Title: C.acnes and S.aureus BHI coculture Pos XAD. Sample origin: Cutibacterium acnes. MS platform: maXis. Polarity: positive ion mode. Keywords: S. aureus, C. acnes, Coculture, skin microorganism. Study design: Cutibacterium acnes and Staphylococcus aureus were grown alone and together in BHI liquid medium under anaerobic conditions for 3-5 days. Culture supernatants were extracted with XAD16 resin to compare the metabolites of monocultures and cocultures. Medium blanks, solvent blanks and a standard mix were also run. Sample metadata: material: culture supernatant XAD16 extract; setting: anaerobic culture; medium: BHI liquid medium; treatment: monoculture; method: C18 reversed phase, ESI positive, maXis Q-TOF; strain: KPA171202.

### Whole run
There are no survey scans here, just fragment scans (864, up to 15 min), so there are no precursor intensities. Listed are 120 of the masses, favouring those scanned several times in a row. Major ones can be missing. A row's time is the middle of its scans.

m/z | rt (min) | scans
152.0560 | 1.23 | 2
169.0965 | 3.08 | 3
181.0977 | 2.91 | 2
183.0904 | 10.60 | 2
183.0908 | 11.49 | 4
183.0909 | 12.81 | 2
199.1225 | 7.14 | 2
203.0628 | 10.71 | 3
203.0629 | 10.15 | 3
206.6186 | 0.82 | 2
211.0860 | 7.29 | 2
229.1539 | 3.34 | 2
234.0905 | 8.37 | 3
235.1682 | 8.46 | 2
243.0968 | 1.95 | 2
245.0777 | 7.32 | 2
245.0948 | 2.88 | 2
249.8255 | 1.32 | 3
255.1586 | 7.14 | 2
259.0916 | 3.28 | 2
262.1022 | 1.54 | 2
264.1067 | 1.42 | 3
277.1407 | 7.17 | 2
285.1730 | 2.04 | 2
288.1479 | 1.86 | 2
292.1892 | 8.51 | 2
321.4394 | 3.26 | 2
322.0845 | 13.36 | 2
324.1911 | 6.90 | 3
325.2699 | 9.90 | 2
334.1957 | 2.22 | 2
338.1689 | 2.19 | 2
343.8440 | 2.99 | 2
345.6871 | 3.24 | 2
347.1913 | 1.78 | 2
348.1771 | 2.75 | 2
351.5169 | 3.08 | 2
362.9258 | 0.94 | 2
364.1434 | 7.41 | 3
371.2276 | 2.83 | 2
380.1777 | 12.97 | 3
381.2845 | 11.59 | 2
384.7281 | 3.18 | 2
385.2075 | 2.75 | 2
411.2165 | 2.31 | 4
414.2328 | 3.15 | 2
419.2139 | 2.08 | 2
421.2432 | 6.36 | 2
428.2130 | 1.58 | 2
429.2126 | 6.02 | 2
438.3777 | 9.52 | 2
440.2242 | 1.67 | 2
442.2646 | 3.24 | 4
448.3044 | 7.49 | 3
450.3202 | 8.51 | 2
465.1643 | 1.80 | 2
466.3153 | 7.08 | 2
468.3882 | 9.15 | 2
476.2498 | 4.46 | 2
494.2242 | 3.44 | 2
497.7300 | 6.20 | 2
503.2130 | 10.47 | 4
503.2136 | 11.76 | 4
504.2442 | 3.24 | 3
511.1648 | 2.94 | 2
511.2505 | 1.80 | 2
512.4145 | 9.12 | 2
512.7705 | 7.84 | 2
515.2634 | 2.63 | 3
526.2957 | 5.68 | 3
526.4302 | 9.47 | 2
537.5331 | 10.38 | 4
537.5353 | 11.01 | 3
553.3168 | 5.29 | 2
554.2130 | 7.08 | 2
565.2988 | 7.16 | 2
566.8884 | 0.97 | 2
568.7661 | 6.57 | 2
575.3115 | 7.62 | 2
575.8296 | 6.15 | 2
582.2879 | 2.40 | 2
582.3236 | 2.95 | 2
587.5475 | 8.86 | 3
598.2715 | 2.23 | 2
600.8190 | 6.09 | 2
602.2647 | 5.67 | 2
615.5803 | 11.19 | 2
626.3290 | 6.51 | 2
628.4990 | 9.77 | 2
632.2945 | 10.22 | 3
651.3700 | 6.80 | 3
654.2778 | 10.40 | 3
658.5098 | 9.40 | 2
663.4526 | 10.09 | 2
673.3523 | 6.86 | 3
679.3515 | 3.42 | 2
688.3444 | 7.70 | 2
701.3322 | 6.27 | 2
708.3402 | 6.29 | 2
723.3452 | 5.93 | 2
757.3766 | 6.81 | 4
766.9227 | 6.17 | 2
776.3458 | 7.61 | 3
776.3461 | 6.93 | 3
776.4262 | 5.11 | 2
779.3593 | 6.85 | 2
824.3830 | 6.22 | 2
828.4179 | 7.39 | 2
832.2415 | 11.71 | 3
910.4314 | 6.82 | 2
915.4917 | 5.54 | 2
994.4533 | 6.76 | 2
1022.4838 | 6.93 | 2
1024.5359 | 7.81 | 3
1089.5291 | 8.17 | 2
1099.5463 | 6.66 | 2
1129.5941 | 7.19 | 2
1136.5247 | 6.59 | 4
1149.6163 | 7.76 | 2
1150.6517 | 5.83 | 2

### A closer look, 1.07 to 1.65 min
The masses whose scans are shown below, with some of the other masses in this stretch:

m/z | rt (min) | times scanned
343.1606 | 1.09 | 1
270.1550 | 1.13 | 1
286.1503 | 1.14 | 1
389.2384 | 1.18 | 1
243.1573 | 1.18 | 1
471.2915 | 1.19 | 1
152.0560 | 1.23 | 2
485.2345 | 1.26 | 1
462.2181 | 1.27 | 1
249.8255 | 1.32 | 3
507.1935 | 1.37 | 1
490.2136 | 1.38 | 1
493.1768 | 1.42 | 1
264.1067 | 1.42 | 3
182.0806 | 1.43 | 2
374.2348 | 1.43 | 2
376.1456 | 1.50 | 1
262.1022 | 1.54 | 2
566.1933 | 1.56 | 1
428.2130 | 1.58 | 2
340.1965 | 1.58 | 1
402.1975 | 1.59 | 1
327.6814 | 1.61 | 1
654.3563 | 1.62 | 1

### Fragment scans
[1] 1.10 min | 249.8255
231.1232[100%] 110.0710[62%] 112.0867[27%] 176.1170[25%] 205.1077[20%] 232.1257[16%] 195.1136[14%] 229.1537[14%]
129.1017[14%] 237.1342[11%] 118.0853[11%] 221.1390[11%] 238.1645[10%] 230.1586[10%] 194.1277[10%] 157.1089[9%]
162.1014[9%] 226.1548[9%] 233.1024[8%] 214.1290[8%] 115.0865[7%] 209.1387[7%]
No confident match or formula.

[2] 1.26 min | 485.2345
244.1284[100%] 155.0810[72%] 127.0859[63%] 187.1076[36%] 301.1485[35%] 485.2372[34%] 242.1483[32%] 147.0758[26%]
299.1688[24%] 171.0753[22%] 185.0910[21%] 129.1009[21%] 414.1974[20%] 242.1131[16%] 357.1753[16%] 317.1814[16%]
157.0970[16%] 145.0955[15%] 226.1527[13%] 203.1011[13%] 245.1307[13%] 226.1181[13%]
Low-mass fragments fit 171.0753 C7H11N2O3+, 157.0970 C7H13N2O2+, 155.0810 C7H11N2O2+, 147.0758 C5H11N2O3+, 127.0859 C6H11N2O+.

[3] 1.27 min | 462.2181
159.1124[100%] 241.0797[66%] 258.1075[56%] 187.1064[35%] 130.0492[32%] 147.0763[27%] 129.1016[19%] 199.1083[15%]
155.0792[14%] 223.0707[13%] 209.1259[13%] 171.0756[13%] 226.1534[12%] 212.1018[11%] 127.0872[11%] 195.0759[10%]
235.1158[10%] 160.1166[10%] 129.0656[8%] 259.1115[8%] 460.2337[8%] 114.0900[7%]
Likely formula C18H31N5O9 ([M+H]+, ion C18H32N5O9+). (p = 0.80).
Fragment ions: m/z 258.1075 C10H16N3O5+ | m/z 241.0797 C8H11N5O4+• | m/z 235.1158 C10H19O6+ | m/z 226.1534 C11H20N3O2+ | m/z 223.0707 C10H11N2O4+ | m/z 212.1018 C9H14N3O3+ | m/z 195.0759 C9H11N2O3+ | m/z 187.1064 C8H15N2O3+ | m/z 171.0756 C7H11N2O3+ | m/z 159.1124 C7H15N2O2+ | m/z 155.0792 C5H9N5O+• | m/z 147.0763 C5H11N2O3+ | m/z 130.0492 C5H8NO3+ | m/z 129.1016 C6H13N2O+ | m/z 129.0656 C5H9N2O2+ | m/z 114.0900 C6H12NO+

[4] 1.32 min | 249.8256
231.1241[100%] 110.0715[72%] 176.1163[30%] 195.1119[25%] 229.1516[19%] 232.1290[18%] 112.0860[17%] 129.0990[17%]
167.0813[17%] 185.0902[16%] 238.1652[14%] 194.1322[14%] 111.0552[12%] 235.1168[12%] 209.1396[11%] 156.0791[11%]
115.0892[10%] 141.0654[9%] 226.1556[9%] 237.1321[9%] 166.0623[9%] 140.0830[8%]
Unknown.

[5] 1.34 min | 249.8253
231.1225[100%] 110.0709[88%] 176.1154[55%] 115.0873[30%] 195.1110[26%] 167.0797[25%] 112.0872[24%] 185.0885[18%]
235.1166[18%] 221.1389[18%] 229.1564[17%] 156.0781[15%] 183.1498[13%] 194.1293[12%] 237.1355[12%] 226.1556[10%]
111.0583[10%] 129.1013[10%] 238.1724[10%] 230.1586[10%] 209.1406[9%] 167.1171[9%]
Unassigned.

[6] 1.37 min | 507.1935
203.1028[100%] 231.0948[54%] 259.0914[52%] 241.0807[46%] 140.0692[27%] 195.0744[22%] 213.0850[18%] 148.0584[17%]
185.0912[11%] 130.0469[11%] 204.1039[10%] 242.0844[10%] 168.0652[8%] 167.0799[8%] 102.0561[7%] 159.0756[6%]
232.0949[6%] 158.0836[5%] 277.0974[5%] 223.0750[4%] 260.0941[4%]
Likely formula C19H30N4O12 ([M+H]+, ion C19H31N4O12+). (p = 0.89).
Possible structures for C19H30N4O12 [M+H]+ (probability): CC(O)C(N)C(=O)NC(CCC(=O)O)C(=O)NC(CCC(=O)O)C(=O)NC(CCC(=O)O)C(=O)O (in silico) 0.13 | something else 0.87
Fragment ions: m/z 277.0974 C5H17N4O9+ | m/z 259.0914 C10H15N2O6+ | m/z 241.0807 C10H13N2O5+ | m/z 223.0750 C15H11O2+ | m/z 203.1028 C8H15N2O4+ | m/z 185.0912 C8H13N2O3+ | m/z 168.0652 C8H10NO3+ | m/z 159.0756 C6H11N2O3+ | m/z 140.0692 C7H10NO2+

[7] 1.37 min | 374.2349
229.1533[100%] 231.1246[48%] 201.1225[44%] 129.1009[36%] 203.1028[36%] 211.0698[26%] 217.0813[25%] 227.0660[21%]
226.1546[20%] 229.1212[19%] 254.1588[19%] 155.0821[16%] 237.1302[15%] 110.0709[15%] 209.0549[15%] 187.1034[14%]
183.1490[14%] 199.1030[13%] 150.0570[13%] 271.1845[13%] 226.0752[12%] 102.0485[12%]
Low-mass fragments fit 110.0709 C5H8N3+.

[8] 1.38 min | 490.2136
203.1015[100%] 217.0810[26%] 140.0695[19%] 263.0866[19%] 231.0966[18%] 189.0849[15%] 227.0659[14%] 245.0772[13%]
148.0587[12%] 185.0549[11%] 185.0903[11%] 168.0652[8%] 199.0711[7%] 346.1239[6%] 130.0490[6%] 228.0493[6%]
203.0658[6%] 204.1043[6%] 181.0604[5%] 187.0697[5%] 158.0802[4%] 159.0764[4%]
Low-mass fragments fit 168.0652 C8H10NO3+, 130.0490 C5H8NO3+.

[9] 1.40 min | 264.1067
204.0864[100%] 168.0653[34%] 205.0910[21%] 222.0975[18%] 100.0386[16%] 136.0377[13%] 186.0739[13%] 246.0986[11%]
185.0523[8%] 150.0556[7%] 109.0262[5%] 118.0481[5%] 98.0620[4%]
Likely formula C10H17NO7 ([M+H]+, ion C10H18NO7+). This scan alone may not settle the call. (p = 0.81).
Fragment ions: m/z 204.0864 C8H14NO5+ (loss of C2H4O2) | m/z 168.0653 C8H10NO3+ | m/z 100.0386 C4H6NO2+

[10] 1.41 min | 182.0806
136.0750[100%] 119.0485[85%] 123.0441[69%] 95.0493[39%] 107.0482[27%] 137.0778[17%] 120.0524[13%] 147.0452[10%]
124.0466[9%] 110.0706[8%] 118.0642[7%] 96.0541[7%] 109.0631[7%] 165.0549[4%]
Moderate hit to Tyrosine, NC(Cc1ccc(O)cc1)C(=O)O; C9H11NO3 as [M+H]+. The formula is firmer than the structure. Class: Carboxylic acids and derivatives.
Fragment ions: m/z 165.0549 C9H9O3+ (loss of NH3) | m/z 136.0750 C8H10NO+ (loss of CH2O2) | m/z 123.0441 C7H7O2+ (loss of C2H5NO) | m/z 119.0485 C8H7O+ (loss of CH5NO2) | m/z 107.0482 C7H7O+ (loss of C2H5NO2) | m/z 95.0493 C6H7O+ (loss of C3H5NO2)

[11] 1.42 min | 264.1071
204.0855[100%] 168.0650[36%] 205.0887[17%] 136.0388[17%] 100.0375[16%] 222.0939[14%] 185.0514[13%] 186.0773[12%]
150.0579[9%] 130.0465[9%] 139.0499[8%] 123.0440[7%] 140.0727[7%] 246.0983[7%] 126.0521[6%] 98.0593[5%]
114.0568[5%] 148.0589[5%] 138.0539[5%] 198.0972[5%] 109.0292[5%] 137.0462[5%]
Likely formula C10H17NO7 ([M+H]+, ion C10H18NO7+). This scan alone may not settle the call. (p = 0.81).
Fragment ions: m/z 204.0855 C8H14NO5+ (loss of C2H4O2) | m/z 198.0972 C6H16NO6+ (loss of C4H2O) | m/z 168.0650 C8H10NO3+ | m/z 148.0589 C5H10NO4+ | m/z 138.0539 C7H8NO2+ | m/z 136.0388 C7H6NO2+ | m/z 123.0440 C7H7O2+ | m/z 98.0593 C5H8NO+

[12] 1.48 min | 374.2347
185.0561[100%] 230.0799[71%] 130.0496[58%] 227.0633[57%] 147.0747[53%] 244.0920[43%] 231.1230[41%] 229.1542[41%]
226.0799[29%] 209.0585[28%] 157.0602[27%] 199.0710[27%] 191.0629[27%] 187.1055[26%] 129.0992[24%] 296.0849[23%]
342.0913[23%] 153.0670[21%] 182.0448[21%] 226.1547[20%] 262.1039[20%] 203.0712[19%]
Low-mass fragments fit 157.0602 C6H9N2O3+, 130.0496 C5H8NO3+.

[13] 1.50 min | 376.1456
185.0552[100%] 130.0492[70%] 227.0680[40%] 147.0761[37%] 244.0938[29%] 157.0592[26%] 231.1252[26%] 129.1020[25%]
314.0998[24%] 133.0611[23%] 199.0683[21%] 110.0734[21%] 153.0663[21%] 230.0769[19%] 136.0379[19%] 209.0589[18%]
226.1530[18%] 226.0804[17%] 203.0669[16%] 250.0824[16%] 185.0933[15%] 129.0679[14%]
[M+H]+ of C13H21N5O8; a weak lead is Asp-Asn-Gln, NC(=O)CCC(NC(=O)C(CC(N)=O)NC(=O)C(N)CC(=O)O)C(=O)O or something close to it. (p = 0.51).
Possible structures for C13H21N5O8 [M+H]+ (probability): Asp-Asn-Gln, NC(=O)CCC(NC(=O)C(CC(N)=O)NC(=O)C(N)CC(=O)O)C(=O)O 0.13 | Asn-Asp-Gln, NC(=O)CCC(NC(=O)C(CC(=O)O)NC(=O)C(N)CC(N)=O)C(=O)O 0.04 | something else 0.83
Fragment ions: m/z 230.0769 C8H12N3O5+ | m/z 227.0680 C12H9N3O2+• | m/z 185.0933 C11H11N3+• | m/z 185.0552 C7H9N2O4+ | m/z 147.0761 C5H11N2O3+ | m/z 136.0379 C7H6NO2+ | m/z 133.0611 C4H9N2O3+ | m/z 130.0492 C5H8NO3+ | m/z 129.1020 C6H13N2O+

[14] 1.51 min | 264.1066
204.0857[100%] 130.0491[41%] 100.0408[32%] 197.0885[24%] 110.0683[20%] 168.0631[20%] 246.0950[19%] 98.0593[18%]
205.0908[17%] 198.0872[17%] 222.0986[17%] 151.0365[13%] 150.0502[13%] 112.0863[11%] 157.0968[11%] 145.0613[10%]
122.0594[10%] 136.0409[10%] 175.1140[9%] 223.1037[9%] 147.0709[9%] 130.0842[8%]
Tentative composition C10H18NO7+. (p = 0.59).
Fragment ions: m/z 204.0857 C8H14NO5+ (loss of C2H4O2) | m/z 130.0491 C5H8NO3+ | m/z 122.0594 C7H8NO+ | m/z 98.0593 C5H8NO+

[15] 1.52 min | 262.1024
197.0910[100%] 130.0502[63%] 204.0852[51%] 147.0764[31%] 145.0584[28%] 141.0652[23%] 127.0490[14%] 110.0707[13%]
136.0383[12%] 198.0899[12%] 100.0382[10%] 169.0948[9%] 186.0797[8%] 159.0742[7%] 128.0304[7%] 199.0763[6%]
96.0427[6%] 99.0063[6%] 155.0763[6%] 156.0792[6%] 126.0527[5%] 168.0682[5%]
Likely formula C9H15N3O6 ([M+H]+, ion C9H16N3O6+). (p = 0.80).
Possible structures for C9H15N3O6 [M+H]+ (probability): aspartylglutamine, NC(=O)CCC(NC(=O)C(N)CC(=O)O)C(=O)O 0.08 | gamma-Glutamylasparagine, NC(=O)CC(NC(=O)CCC(N)C(=O)O)C(=O)O 0.05 | something else 0.87
Fragment ions: m/z 204.0852 C8H14NO5+ (loss of CH2N2O) | m/z 147.0764 C5H11N2O3+ | m/z 141.0652 C6H9N2O2+ | m/z 136.0383 C7H6NO2+ | m/z 130.0502 C5H8NO3+ | m/z 127.0490 C5H7N2O2+ | m/z 110.0707 C5H8N3+ | m/z 100.0382 C4H6NO2+

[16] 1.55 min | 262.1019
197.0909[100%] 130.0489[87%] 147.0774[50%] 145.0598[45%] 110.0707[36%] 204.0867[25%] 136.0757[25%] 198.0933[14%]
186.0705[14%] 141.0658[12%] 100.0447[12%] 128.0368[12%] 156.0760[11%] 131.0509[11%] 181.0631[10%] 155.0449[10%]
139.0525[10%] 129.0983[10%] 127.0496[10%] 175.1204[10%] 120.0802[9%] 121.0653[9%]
Likely formula C9H15N3O6 ([M+H]+, ion C9H16N3O6+). (p = 0.78).
Possible structures for C9H15N3O6 [M+H]+ (probability): aspartylglutamine, NC(=O)CCC(NC(=O)C(N)CC(=O)O)C(=O)O 0.07 | gamma-Glutamylasparagine, NC(=O)CC(NC(=O)CCC(N)C(=O)O)C(=O)O 0.05 | something else 0.88
Fragment ions: m/z 204.0867 C8H14NO5+ (loss of CH2N2O) | m/z 186.0705 C3H12N3O6+ (loss of C6H4) | m/z 156.0760 C6H10N3O2+ | m/z 155.0449 C6H7N2O3+ | m/z 145.0598 C5H9N2O3+ | m/z 141.0658 C6H9N2O2+ | m/z 136.0757 C8H10NO+ | m/z 130.0489 C5H8NO3+ | m/z 127.0496 C5H7N2O2+ | m/z 120.0802 C8H10N+ | m/z 110.0707 C5H8N3+

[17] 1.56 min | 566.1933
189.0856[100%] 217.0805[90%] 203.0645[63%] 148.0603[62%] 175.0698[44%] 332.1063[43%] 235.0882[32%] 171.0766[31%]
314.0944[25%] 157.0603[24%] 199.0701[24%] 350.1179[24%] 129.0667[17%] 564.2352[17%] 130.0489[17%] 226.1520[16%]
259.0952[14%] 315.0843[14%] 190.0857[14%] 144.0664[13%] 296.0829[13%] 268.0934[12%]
Likely formula C20H31N5O14 ([M+H]+, ion C20H32N5O14+). (p = 0.93). Likely class: Polypeptides.
Possible structures for C20H31N5O14 [M+H]+ (probability): NC(CO)C(=O)NC(CCC(=O)O)C(=O)NC(CC(=O)O)C(=O)NC(CO)C(=O)NC(CCC(=O)O)C(=O)O (in silico) 0.10 | CC(O)C(NC(=O)C(N)CC(=O)O)C(=O)NC(CC(=O)O)C(=O)NC(CO)C(=O)NC(CCC(=O)O)C(=O)O (in silico) 0.05 | something else 0.85
Fragment ions: m/z 350.1179 C12H20N3O9+ | m/z 315.0843 C17H15O6+ | m/z 296.0829 C7H14N5O8+ | m/z 268.0934 C13H16O6+• | m/z 259.0952 C15H15O4+ | m/z 217.0805 C8H13N2O5+ | m/z 199.0701 C8H11N2O4+ | m/z 190.0857 C11H12NO2+ | m/z 189.0856 C7H13N2O4+ | m/z 175.0698 C6H11N2O4+ | m/z 171.0766 C7H11N2O3+ | m/z 157.0603 C6H9N2O3+ | m/z 130.0489 C5H8NO3+

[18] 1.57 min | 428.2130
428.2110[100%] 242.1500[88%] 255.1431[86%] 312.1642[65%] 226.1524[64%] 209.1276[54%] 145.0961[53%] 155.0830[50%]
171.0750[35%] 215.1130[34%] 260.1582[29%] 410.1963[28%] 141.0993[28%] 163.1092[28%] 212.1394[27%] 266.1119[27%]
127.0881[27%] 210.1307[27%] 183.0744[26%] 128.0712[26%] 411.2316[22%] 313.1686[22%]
Low-mass fragments fit 145.0961 C6H13N2O2+.

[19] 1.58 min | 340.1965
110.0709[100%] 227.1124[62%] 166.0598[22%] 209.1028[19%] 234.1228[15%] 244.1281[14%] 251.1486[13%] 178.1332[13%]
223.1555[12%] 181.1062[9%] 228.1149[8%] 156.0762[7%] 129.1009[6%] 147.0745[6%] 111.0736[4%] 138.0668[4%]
Likely formula C15H25N5O4 ([M+H]+, ion C15H26N5O4+). (p = 0.95).
Possible structures for C15H25N5O4 [M+H]+ (probability): CCC(C)C(N)C(=O)NC(Cc1cnc[nH]1)C(=O)NC(C)C(=O)O 0.46 | CC(C)CC(N)C(=O)NC(Cc1cnc[nH]1)C(=O)NC(C)C(=O)O 0.04 | something else 0.50
Fragment ions: m/z 251.1486 C12H19N4O2+ (loss of C3H7NO2) | m/z 244.1281 C10H18N3O4+ (loss of C5H8N2) | m/z 234.1228 C12H16N3O2+ | m/z 227.1124 C9H15N4O3+ | m/z 209.1028 C9H13N4O2+ | m/z 178.1332 C10H16N3+ | m/z 166.0598 C7H8N3O2+ | m/z 156.0762 C6H10N3O2+ | m/z 129.1009 C6H13N2O+ | m/z 110.0709 C5H8N3+

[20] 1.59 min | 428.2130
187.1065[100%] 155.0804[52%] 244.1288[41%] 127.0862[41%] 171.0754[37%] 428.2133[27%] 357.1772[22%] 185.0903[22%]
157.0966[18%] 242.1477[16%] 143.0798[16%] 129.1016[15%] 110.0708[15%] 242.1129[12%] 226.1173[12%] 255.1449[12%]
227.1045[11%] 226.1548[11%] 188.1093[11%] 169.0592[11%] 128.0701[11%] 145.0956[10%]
Low-mass fragments fit 171.0754 C7H11N2O3+, 157.0966 C7H13N2O2+, 129.1016 C6H13N2O+, 128.0701 C6H10NO2+, 127.0862 C6H11N2O+, 110.0708 C5H8N3+. Ranked ion formulas (unconfirmed): C18H30N5O7+ 0.44.

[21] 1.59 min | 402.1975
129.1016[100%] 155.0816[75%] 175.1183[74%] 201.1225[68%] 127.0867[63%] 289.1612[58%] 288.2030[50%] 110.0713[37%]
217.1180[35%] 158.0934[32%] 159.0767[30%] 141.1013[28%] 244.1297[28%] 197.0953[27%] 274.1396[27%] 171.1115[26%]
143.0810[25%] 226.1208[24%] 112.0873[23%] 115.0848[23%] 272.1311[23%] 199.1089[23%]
Low-mass fragments fit 143.0810 C6H11N2O2+, 141.1013 C7H13N2O+, 129.1016 C6H13N2O+.

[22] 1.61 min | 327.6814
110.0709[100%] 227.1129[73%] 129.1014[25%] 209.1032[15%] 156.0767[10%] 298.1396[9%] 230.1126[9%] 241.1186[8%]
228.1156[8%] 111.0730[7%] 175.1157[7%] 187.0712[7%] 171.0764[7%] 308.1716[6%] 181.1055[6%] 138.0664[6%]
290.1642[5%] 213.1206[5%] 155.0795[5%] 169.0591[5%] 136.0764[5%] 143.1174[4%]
Low-mass fragments fit 110.0709 C5H8N3+. Commonly read as 110.0709 (histidine immonium), though other structures fit.

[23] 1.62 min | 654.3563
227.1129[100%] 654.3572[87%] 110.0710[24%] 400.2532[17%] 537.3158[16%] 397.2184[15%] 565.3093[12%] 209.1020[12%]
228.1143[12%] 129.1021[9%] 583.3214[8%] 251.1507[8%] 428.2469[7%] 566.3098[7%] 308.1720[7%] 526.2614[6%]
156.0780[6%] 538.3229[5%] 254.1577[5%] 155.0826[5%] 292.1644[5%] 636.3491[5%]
Likely formula C28H47N9O9 ([M+H]+, ion C28H48N9O9+). (p = 0.98). Likely class: Polypeptides.
Fragment ions: m/z 654.3572 precursor | m/z 537.3158 C27H39N9O3+• | m/z 397.2184 C17H29N6O5+ | m/z 292.1644 C15H22N3O3+ | m/z 227.1129 C9H15N4O3+ | m/z 129.1021 C6H13N2O+ | m/z 110.0710 C5H8N3+

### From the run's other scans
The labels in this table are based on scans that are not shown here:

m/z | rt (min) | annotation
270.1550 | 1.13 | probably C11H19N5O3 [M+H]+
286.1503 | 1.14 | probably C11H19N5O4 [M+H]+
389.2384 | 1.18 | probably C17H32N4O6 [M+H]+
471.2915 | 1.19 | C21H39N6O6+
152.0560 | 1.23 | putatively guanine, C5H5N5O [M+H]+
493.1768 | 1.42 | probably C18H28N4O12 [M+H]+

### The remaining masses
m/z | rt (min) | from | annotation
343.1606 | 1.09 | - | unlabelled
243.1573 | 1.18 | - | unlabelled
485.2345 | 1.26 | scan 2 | unlabelled
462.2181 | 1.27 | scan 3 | probably C18H31N5O9 [M+H]+
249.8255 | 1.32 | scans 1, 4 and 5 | unlabelled
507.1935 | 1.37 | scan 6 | probably C19H30N4O12 [M+H]+
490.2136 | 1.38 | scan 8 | unlabelled
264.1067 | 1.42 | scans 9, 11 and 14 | probably C10H17NO7 [M+H]+
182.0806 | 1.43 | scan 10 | tentatively Tyrosine or an isomer, C9H11NO3 [M+H]+
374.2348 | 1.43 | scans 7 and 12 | unlabelled
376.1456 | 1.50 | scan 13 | tentatively Asp-Asn-Gln or an isomer, C13H21N5O8 [M+H]+
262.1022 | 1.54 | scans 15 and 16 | probably C9H15N3O6 [M+H]+
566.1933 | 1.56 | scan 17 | probably C20H31N5O14 [M+H]+
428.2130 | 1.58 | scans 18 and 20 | unlabelled
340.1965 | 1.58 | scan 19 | probably C15H25N5O4 [M+H]+
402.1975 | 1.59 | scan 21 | unlabelled
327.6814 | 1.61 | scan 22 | unlabelled
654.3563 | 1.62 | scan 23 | probably C28H47N9O9 [M+H]+